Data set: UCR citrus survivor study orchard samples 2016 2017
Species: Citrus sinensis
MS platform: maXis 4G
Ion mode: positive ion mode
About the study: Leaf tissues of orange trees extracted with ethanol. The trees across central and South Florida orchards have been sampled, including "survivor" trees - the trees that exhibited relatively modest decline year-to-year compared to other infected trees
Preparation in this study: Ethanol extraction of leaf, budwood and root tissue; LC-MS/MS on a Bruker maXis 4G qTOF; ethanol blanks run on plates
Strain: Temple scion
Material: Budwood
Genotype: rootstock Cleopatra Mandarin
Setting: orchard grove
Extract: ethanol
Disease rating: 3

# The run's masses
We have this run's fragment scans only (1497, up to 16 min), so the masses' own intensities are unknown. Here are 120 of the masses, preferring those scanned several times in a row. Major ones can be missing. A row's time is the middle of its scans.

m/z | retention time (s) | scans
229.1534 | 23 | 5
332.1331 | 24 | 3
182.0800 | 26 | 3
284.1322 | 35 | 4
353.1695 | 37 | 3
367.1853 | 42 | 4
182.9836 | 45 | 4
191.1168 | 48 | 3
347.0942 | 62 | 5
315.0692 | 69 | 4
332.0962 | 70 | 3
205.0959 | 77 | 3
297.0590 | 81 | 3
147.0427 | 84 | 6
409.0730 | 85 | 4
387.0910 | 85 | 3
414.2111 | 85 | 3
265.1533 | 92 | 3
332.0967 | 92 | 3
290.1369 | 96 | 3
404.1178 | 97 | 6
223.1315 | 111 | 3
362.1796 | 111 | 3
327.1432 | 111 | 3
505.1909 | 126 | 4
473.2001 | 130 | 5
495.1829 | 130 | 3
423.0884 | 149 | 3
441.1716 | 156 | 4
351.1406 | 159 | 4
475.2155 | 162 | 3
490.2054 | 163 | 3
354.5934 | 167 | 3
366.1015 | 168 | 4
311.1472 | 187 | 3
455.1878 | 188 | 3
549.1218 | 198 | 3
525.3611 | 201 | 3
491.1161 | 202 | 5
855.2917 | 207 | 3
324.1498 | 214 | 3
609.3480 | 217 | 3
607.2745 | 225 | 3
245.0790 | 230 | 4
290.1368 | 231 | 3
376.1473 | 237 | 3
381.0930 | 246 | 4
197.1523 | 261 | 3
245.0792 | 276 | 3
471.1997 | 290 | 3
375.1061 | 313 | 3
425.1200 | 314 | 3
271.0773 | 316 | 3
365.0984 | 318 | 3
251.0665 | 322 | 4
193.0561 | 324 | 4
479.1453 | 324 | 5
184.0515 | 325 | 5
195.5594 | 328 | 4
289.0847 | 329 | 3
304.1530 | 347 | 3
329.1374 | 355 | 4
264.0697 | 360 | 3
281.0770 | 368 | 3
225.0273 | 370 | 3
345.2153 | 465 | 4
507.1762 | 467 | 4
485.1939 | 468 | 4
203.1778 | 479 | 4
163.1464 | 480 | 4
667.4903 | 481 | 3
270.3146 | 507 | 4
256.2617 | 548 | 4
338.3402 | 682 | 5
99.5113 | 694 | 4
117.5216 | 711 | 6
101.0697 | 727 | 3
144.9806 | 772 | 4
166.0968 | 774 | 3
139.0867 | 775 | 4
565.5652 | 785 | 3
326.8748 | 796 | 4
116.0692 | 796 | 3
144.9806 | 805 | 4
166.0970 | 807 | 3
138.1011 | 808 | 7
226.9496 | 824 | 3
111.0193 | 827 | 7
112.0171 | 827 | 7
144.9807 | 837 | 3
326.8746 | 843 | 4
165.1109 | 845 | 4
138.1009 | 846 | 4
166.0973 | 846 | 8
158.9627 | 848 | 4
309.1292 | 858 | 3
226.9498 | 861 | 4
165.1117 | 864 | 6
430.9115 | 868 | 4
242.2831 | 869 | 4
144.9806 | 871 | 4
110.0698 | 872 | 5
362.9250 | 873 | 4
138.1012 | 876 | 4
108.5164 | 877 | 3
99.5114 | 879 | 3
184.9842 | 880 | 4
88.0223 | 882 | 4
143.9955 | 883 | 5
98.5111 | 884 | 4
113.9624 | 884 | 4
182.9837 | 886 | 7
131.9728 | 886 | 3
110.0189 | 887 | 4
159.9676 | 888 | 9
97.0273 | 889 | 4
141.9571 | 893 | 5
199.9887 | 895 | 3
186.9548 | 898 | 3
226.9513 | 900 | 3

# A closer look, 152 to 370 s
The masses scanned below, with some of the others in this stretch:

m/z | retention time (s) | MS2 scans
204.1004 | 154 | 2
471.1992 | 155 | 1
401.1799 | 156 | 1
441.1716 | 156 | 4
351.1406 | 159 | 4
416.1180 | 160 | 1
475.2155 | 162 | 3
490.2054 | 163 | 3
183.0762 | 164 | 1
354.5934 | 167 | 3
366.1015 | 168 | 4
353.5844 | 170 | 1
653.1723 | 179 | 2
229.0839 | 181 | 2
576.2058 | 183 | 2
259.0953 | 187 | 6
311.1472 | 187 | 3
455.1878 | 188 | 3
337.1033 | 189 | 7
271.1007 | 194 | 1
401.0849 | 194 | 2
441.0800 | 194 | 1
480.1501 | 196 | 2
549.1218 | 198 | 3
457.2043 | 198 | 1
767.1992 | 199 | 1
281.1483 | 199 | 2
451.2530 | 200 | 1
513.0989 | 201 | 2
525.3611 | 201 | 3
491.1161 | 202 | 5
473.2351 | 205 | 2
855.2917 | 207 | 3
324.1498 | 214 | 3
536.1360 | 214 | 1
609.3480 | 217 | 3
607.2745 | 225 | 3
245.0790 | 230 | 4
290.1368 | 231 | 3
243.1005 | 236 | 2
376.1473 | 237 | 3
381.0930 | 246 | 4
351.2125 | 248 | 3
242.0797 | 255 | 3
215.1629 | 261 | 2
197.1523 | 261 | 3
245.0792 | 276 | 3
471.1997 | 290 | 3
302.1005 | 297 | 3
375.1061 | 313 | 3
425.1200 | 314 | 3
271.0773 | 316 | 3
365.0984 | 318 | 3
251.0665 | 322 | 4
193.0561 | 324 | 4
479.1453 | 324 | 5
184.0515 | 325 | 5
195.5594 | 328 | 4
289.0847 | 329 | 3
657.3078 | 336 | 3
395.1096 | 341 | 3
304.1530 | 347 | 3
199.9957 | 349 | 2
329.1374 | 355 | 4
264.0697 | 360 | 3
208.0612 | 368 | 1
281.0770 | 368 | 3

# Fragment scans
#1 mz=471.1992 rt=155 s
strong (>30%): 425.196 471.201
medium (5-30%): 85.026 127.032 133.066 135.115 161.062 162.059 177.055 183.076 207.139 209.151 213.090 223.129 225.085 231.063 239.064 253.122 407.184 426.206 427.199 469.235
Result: Ion formula probably C24H32NaO8+. Class: Steroids and steroid derivatives.
Fragment ions: 471.201 C24H32NaO8+ precursor; 425.196 C23H30NaO6+ (CH2O2 lost); 407.184 C23H28NaO5+ (CH2O2 + H2O lost); 223.129 C11H20NaO3+; 209.151 C11H22NaO2+; 207.139 C13H19O2+; 183.076 C11H12NaO+; 177.055 C10H9O3+; 133.066 C9H9O+; 85.026 C2H6NaO2+

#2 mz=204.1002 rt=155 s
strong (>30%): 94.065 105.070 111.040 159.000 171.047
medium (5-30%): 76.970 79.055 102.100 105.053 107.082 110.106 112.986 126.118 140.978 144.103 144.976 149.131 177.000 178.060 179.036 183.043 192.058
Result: Composition C12H14NO2+; not identified further. This scan alone may not settle the call. Much of the strong signal is not assigned to this ion.

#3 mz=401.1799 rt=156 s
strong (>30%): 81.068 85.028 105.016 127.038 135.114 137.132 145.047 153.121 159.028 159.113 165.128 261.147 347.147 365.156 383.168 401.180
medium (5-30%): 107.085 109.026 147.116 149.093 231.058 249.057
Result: Ion formula probably C19H29O9+. This scan alone may not settle the call.
Fragment ions: 401.180 C19H29O9+ precursor; 383.168 C19H27O8+ (H2O lost); 365.156 C19H25O7+ (2 H2O lost); 347.147 C19H23O6+ (3 H2O lost); 261.147 C16H21O3+; 165.128 C11H17O+; 159.028 C6H7O5+; 147.116 C11H15+; 137.132 C10H17+; 127.038 C6H7O3+; 107.085 C8H11+; 85.028 C4H5O2+; 81.068 C6H9+

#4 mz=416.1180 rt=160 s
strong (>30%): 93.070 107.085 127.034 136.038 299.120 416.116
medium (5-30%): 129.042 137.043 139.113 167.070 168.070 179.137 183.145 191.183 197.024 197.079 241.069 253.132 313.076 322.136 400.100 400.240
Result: Composition C17H22NO11+; not identified further. This scan alone may not settle the call.

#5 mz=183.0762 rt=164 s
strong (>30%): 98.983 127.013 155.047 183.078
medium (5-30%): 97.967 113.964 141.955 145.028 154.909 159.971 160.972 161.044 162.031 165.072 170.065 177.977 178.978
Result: Composition C6H16O4P+; not identified further. This scan alone may not settle the call.

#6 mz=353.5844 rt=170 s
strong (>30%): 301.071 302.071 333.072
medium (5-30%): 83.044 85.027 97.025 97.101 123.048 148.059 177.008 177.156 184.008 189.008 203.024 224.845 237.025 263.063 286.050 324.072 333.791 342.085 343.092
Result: Small ions: 97.101 C7H13+.

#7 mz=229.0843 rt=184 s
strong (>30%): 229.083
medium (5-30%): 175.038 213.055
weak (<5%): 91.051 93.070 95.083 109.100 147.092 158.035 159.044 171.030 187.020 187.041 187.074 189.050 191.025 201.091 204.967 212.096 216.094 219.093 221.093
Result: Composition C14H13O3+; not identified further. This scan alone may not settle the call.

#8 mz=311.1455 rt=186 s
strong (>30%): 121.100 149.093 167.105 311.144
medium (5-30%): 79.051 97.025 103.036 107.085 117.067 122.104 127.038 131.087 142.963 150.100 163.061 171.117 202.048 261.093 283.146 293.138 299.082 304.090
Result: Neutral losses: C6H10O5 to 149.093. Small ions: 171.117 C13H15+, 107.085 C8H11+.

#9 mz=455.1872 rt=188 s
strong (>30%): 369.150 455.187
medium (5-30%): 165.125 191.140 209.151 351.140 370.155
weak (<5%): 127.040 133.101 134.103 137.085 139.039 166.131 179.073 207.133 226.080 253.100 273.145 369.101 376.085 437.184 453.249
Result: Ion C20H32NaO10+, likely [M+Na]+ of C20H32O10; structure open.
Fragment ions: 455.187 C20H32NaO10+ precursor; 369.150 C16H26NaO8+ (C4H6O2 lost); 351.140 C16H24NaO7+; 273.145 C15H22NaO3+; 209.151 C11H22NaO2+; 191.140 C11H20NaO+; 165.125 C9H18NaO+; 139.039 C7H7O3+; 133.101 C10H13+; 127.040 C6H7O3+

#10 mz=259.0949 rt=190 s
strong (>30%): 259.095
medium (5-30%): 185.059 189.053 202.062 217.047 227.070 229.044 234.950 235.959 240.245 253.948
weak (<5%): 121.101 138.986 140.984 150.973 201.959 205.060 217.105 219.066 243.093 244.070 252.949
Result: Composition C15H15O4+; not identified further. This scan alone may not settle the call.

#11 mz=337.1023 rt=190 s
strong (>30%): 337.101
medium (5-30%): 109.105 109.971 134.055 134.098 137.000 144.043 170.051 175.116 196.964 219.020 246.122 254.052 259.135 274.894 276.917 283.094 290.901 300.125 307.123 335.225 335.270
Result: Ion formula probably C18H18NaO5+. Another ion of the same compound would help confirm this.

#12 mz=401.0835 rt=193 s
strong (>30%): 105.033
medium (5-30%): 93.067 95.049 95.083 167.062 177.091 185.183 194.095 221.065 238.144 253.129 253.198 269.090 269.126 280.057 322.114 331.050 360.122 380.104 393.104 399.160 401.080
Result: Ion formula probably C20H17O9+. Another ion of the same compound would help confirm this.
Fragment ions: 105.033 C7H5O+; 95.049 C6H7O+

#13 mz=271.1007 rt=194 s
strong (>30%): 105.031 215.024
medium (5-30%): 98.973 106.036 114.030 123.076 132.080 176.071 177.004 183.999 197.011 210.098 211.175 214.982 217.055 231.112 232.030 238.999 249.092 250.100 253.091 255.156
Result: Neutral losses: H2O to 253.091. Small ions: 132.080 C9H10N+.

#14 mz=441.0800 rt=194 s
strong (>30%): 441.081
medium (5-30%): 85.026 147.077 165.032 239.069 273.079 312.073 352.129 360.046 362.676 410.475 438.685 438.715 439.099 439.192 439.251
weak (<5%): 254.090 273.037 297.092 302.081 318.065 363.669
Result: Composition C20H18NaO10+; not identified further. Another ion of the same compound would help confirm this.

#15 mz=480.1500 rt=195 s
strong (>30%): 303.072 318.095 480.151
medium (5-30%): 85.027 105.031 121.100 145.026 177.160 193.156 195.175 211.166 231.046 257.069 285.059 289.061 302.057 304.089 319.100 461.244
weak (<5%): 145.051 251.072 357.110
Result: Ion C22H26NO11+, likely [M+H]+ of C22H25NO11; structure open. Class: Quinolines and derivatives. This scan alone may not settle the call.
Fragment ions: 480.151 C22H26NO11+ precursor; 318.095 C16H16NO6+; 304.089 C8H18NO11+; 303.072 C12H15O9+; 285.059 C12H13O8+; 121.100 C9H13+; 85.027 C4H5O2+

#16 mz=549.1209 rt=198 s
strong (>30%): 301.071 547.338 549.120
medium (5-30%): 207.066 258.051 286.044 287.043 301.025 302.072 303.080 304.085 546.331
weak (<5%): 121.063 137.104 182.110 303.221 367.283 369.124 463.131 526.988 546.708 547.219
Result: Ion C25H25O14+, likely [M+H]+ of C25H24O14; structure open. This scan alone may not settle the call.
Fragment ions: 549.120 C25H25O14+ precursor; 301.071 C16H13O6+; 207.066 C11H11O4+; 121.063 C8H9O+

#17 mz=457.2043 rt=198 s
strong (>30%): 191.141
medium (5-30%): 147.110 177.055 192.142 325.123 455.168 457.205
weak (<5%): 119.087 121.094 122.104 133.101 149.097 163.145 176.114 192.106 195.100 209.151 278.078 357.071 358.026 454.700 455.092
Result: Ion C22H33O10+, likely [M+H]+ of C22H32O10; structure open. This scan alone may not settle the call.
Fragment ions: 457.205 C22H33O10+ precursor; 191.141 C13H19O+; 177.055 C10H9O3+
Ranked candidates for C22H32O10 [M+H]+: CC1=CC(=O)CC(C)(C)C1C=CC(C)OC1OC(COC(=O)CC(=O)O)C(O)C(O)C1O (in silico) (0.12); something else (0.88)

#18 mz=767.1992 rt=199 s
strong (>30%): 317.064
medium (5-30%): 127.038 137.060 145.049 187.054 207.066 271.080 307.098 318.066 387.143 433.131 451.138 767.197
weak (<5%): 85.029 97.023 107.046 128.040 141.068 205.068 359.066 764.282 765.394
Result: Ion C34H39O20+, likely [M+H]+ of C34H38O20; structure open.
Fragment ions: 767.197 C34H39O20+ precursor; 451.138 C25H23O8+; 387.143 C21H23O7+; 317.064 C16H13O7+; 307.098 C19H15O4+; 271.080 C12H15O7+; 207.066 C11H11O4+; 145.049 C6H9O4+; 137.060 C8H9O2+; 127.038 C6H7O3+; 85.029 C4H5O2+
Ranked candidates for C34H38O20 [M+H]+: COc1cc(-c2oc3cc(O)cc(O)c3c(=O)c2OC2OC(COC(=O)CC(C)(O)CC(=O)O)C(O)C(O)C2OC2OC(C)C(=O)C(O)C2O)ccc1O (in silico) (0.11); something else (0.89)

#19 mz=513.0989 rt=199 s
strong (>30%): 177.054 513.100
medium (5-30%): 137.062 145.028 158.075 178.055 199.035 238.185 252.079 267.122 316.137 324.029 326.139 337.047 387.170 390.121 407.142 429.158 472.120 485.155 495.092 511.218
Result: Ion formula probably C23H22NaO12+. This scan alone may not settle the call.

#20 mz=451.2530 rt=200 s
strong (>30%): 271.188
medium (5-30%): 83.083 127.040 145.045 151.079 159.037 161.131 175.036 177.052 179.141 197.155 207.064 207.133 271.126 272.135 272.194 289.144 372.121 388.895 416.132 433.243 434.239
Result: Ion formula probably C21H39O10+. This scan alone may not settle the call.
Fragment ions: 433.243 C21H37O9+ (H2O lost); 271.188 C15H27O4+; 207.064 C11H11O4+; 179.141 C12H19O+; 127.040 C6H7O3+
Ranked candidates for C21H38O10 [M+H]+: Atractyloside B, CC(C)(OC1OC(CO)C(O)C(O)C1O)C1CCC(O)(CO)C2CC(O)C(C)(O)C2C1 (0.14); something else (0.86)

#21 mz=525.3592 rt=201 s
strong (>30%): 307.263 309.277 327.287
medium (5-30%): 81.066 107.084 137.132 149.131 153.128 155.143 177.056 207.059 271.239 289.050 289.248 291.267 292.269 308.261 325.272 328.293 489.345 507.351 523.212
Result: Ion C26H53O10+, likely [M+H]+ of C26H52O10; structure open.

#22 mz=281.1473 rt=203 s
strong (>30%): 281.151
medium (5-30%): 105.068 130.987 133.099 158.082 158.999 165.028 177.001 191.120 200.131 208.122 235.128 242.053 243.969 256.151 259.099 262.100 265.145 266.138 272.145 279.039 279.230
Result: Ion formula probably C14H21N2O4+. This spectrum alone may not be enough to confirm it.

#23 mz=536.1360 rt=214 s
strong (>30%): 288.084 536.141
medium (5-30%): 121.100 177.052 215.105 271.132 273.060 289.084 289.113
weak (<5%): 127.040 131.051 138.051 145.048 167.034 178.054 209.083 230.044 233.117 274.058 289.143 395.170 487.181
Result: Ion C24H26NO13+, likely [M+H]+ of C24H25NO13; structure open. This scan alone may not settle the call.
Fragment ions: 536.141 C24H26NO13+ precursor; 289.143 C17H21O4+; 289.084 C19H13O3+; 288.084 C15H14NO5+; 273.060 C11H13O8+; 271.132 C17H19O3+; 230.044 C12H8NO4+; 215.105 C14H15O2+; 167.034 C8H7O4+; 121.100 C9H13+

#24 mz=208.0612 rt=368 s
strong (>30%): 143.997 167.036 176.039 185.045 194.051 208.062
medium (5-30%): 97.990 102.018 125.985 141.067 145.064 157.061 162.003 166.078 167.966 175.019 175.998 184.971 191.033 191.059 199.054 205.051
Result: Small ions: 102.018 C3H4NO3+.

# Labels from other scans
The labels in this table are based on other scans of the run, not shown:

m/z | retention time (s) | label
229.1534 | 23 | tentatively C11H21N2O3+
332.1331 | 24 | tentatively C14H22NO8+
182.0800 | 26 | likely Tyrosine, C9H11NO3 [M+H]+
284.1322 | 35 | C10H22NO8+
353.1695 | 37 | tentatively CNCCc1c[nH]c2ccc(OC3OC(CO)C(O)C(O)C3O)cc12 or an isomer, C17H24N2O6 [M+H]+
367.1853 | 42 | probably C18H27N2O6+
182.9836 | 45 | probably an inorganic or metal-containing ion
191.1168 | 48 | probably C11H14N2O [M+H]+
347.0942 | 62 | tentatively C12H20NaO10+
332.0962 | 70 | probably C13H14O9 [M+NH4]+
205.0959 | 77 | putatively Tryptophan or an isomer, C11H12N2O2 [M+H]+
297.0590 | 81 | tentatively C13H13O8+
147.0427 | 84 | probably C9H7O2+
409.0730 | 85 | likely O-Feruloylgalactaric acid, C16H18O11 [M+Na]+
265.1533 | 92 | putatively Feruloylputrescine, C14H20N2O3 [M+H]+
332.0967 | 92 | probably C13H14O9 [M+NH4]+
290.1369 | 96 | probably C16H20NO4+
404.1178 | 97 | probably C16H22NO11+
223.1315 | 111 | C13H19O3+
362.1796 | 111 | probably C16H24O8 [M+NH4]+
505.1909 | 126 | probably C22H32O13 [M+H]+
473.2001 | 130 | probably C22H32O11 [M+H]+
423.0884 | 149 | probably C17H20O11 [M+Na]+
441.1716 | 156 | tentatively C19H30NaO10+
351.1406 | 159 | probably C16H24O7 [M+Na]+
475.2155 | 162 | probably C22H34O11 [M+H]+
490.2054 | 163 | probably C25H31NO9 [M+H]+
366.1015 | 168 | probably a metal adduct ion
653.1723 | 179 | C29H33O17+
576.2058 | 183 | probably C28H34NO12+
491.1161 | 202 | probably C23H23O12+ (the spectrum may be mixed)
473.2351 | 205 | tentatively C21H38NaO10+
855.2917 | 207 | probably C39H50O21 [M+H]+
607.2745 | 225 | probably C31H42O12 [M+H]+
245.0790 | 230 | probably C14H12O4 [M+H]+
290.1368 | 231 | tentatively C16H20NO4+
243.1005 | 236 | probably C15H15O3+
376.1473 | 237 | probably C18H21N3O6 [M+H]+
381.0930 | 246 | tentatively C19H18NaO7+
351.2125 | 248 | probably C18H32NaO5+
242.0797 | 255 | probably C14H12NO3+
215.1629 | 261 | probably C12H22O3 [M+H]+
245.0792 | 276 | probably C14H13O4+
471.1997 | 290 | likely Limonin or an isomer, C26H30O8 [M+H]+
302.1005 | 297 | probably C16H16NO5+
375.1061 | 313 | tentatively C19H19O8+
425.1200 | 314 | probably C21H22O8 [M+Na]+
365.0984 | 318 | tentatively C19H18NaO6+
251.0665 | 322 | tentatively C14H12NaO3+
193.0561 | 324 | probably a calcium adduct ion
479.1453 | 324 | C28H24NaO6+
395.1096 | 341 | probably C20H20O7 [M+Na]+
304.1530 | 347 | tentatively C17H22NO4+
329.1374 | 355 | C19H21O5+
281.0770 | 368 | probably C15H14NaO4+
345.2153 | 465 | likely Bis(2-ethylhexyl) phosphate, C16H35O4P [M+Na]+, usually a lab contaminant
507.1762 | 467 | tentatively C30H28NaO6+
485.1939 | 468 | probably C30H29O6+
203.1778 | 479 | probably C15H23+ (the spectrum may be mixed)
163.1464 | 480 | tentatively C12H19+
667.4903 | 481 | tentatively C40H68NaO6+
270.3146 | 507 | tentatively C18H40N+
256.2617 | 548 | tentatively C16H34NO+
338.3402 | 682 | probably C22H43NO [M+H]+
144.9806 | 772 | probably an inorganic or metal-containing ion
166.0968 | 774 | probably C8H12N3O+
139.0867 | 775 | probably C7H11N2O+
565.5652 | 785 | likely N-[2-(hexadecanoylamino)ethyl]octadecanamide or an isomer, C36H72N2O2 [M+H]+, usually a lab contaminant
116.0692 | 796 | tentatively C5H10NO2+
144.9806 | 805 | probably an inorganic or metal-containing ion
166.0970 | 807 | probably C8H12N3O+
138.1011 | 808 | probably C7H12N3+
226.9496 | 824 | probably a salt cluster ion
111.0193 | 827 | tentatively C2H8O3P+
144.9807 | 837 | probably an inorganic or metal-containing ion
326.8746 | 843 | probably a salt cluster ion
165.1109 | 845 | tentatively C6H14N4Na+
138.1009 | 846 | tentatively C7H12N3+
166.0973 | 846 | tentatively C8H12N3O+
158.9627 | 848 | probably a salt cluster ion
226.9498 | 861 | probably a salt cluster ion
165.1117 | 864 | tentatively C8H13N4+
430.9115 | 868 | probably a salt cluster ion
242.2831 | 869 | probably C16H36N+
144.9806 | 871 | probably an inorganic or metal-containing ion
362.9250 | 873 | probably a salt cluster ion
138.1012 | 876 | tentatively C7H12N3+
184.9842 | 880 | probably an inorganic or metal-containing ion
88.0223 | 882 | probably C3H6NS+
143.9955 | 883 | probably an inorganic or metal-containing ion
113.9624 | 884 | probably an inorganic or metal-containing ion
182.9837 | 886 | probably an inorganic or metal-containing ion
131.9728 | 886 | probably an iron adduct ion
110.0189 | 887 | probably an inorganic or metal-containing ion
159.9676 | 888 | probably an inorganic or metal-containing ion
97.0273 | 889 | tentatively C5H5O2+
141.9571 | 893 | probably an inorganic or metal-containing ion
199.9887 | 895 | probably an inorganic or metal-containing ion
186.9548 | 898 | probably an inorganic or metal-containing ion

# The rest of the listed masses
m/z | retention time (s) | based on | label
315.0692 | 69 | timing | probably [M+H]+ of the molecule that gives 332.0962 (C13H14O9)
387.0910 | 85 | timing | probably [M+H]+ of the molecule that gives 409.0730 (likely O-Feruloylgalactaric acid)
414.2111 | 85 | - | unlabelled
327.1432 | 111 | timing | probably [M+H-H2O]+ of the molecule that gives 362.1796 (C16H24O8)
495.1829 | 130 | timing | probably [M+Na]+ of the molecule that gives 473.2001 (C22H32O11)
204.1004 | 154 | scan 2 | probably C12H14NO2+ (the spectrum may be mixed)
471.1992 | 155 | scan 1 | tentatively C24H32NaO8+
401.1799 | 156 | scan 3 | tentatively C19H29O9+
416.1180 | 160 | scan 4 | probably C17H22NO11+
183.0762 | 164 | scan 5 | probably C6H16O4P+
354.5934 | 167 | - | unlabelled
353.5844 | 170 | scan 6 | unlabelled
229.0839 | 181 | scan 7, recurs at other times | probably C14H13O3+ (perhaps background, or a peak's tail)
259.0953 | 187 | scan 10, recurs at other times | probably C15H15O4+ (perhaps background, or a peak's tail)
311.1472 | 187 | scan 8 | unlabelled
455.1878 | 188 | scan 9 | probably C20H32O10 [M+Na]+
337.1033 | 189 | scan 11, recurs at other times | tentatively C18H18NaO5+ (perhaps background, or a peak's tail)
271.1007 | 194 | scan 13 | unlabelled
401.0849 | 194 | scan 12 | tentatively C20H17O9+
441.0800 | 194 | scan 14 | probably C20H18NaO10+
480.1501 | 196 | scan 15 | probably C22H25NO11 [M+H]+
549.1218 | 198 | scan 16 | probably C25H24O14 [M+H]+
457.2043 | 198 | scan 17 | probably C22H32O10 [M+H]+
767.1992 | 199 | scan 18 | probably C34H38O20 [M+H]+
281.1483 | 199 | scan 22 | tentatively C14H21N2O4+
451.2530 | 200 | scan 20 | tentatively C21H39O10+
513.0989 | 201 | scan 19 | tentatively C23H22NaO12+
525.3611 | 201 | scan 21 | probably C26H52O10 [M+H]+
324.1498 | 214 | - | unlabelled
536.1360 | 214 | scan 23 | probably C24H25NO13 [M+H]+
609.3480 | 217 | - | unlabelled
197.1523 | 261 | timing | probably [M+H-H2O]+ of the molecule that gives 215.1629 (C12H22O3)
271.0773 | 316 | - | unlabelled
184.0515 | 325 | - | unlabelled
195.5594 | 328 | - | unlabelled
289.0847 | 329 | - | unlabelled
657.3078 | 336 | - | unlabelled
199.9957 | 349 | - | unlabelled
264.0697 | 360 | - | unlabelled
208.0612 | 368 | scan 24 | unlabelled
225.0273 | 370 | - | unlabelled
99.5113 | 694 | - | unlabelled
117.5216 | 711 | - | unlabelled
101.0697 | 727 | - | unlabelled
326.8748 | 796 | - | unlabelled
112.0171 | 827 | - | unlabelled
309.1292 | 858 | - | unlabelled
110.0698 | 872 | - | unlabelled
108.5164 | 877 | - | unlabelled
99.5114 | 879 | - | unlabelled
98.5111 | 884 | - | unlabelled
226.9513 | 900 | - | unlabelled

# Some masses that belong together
- At 70 s, 2 masses probably come from one molecule, C13H14O9: 332.0962 [M+NH4]+ and 315.0692 [M+H]+.
- At 85 s, 2 masses probably come from one molecule, likely O-Feruloylgalactaric acid (C16H18O11): 409.0730 [M+Na]+ and 387.0910 [M+H]+.
- At 111 s, 2 masses probably come from one molecule, C16H24O8: 362.1796 [M+NH4]+ and 327.1432 [M+H-H2O]+.
- At 130 s, 2 masses probably come from one molecule, C22H32O11: 473.2001 [M+H]+ and 495.1829 [M+Na]+.
- At 261 s, 2 masses probably come from one molecule, C12H22O3: 215.1629 [M+H]+ and 197.1523 [M+H-H2O]+.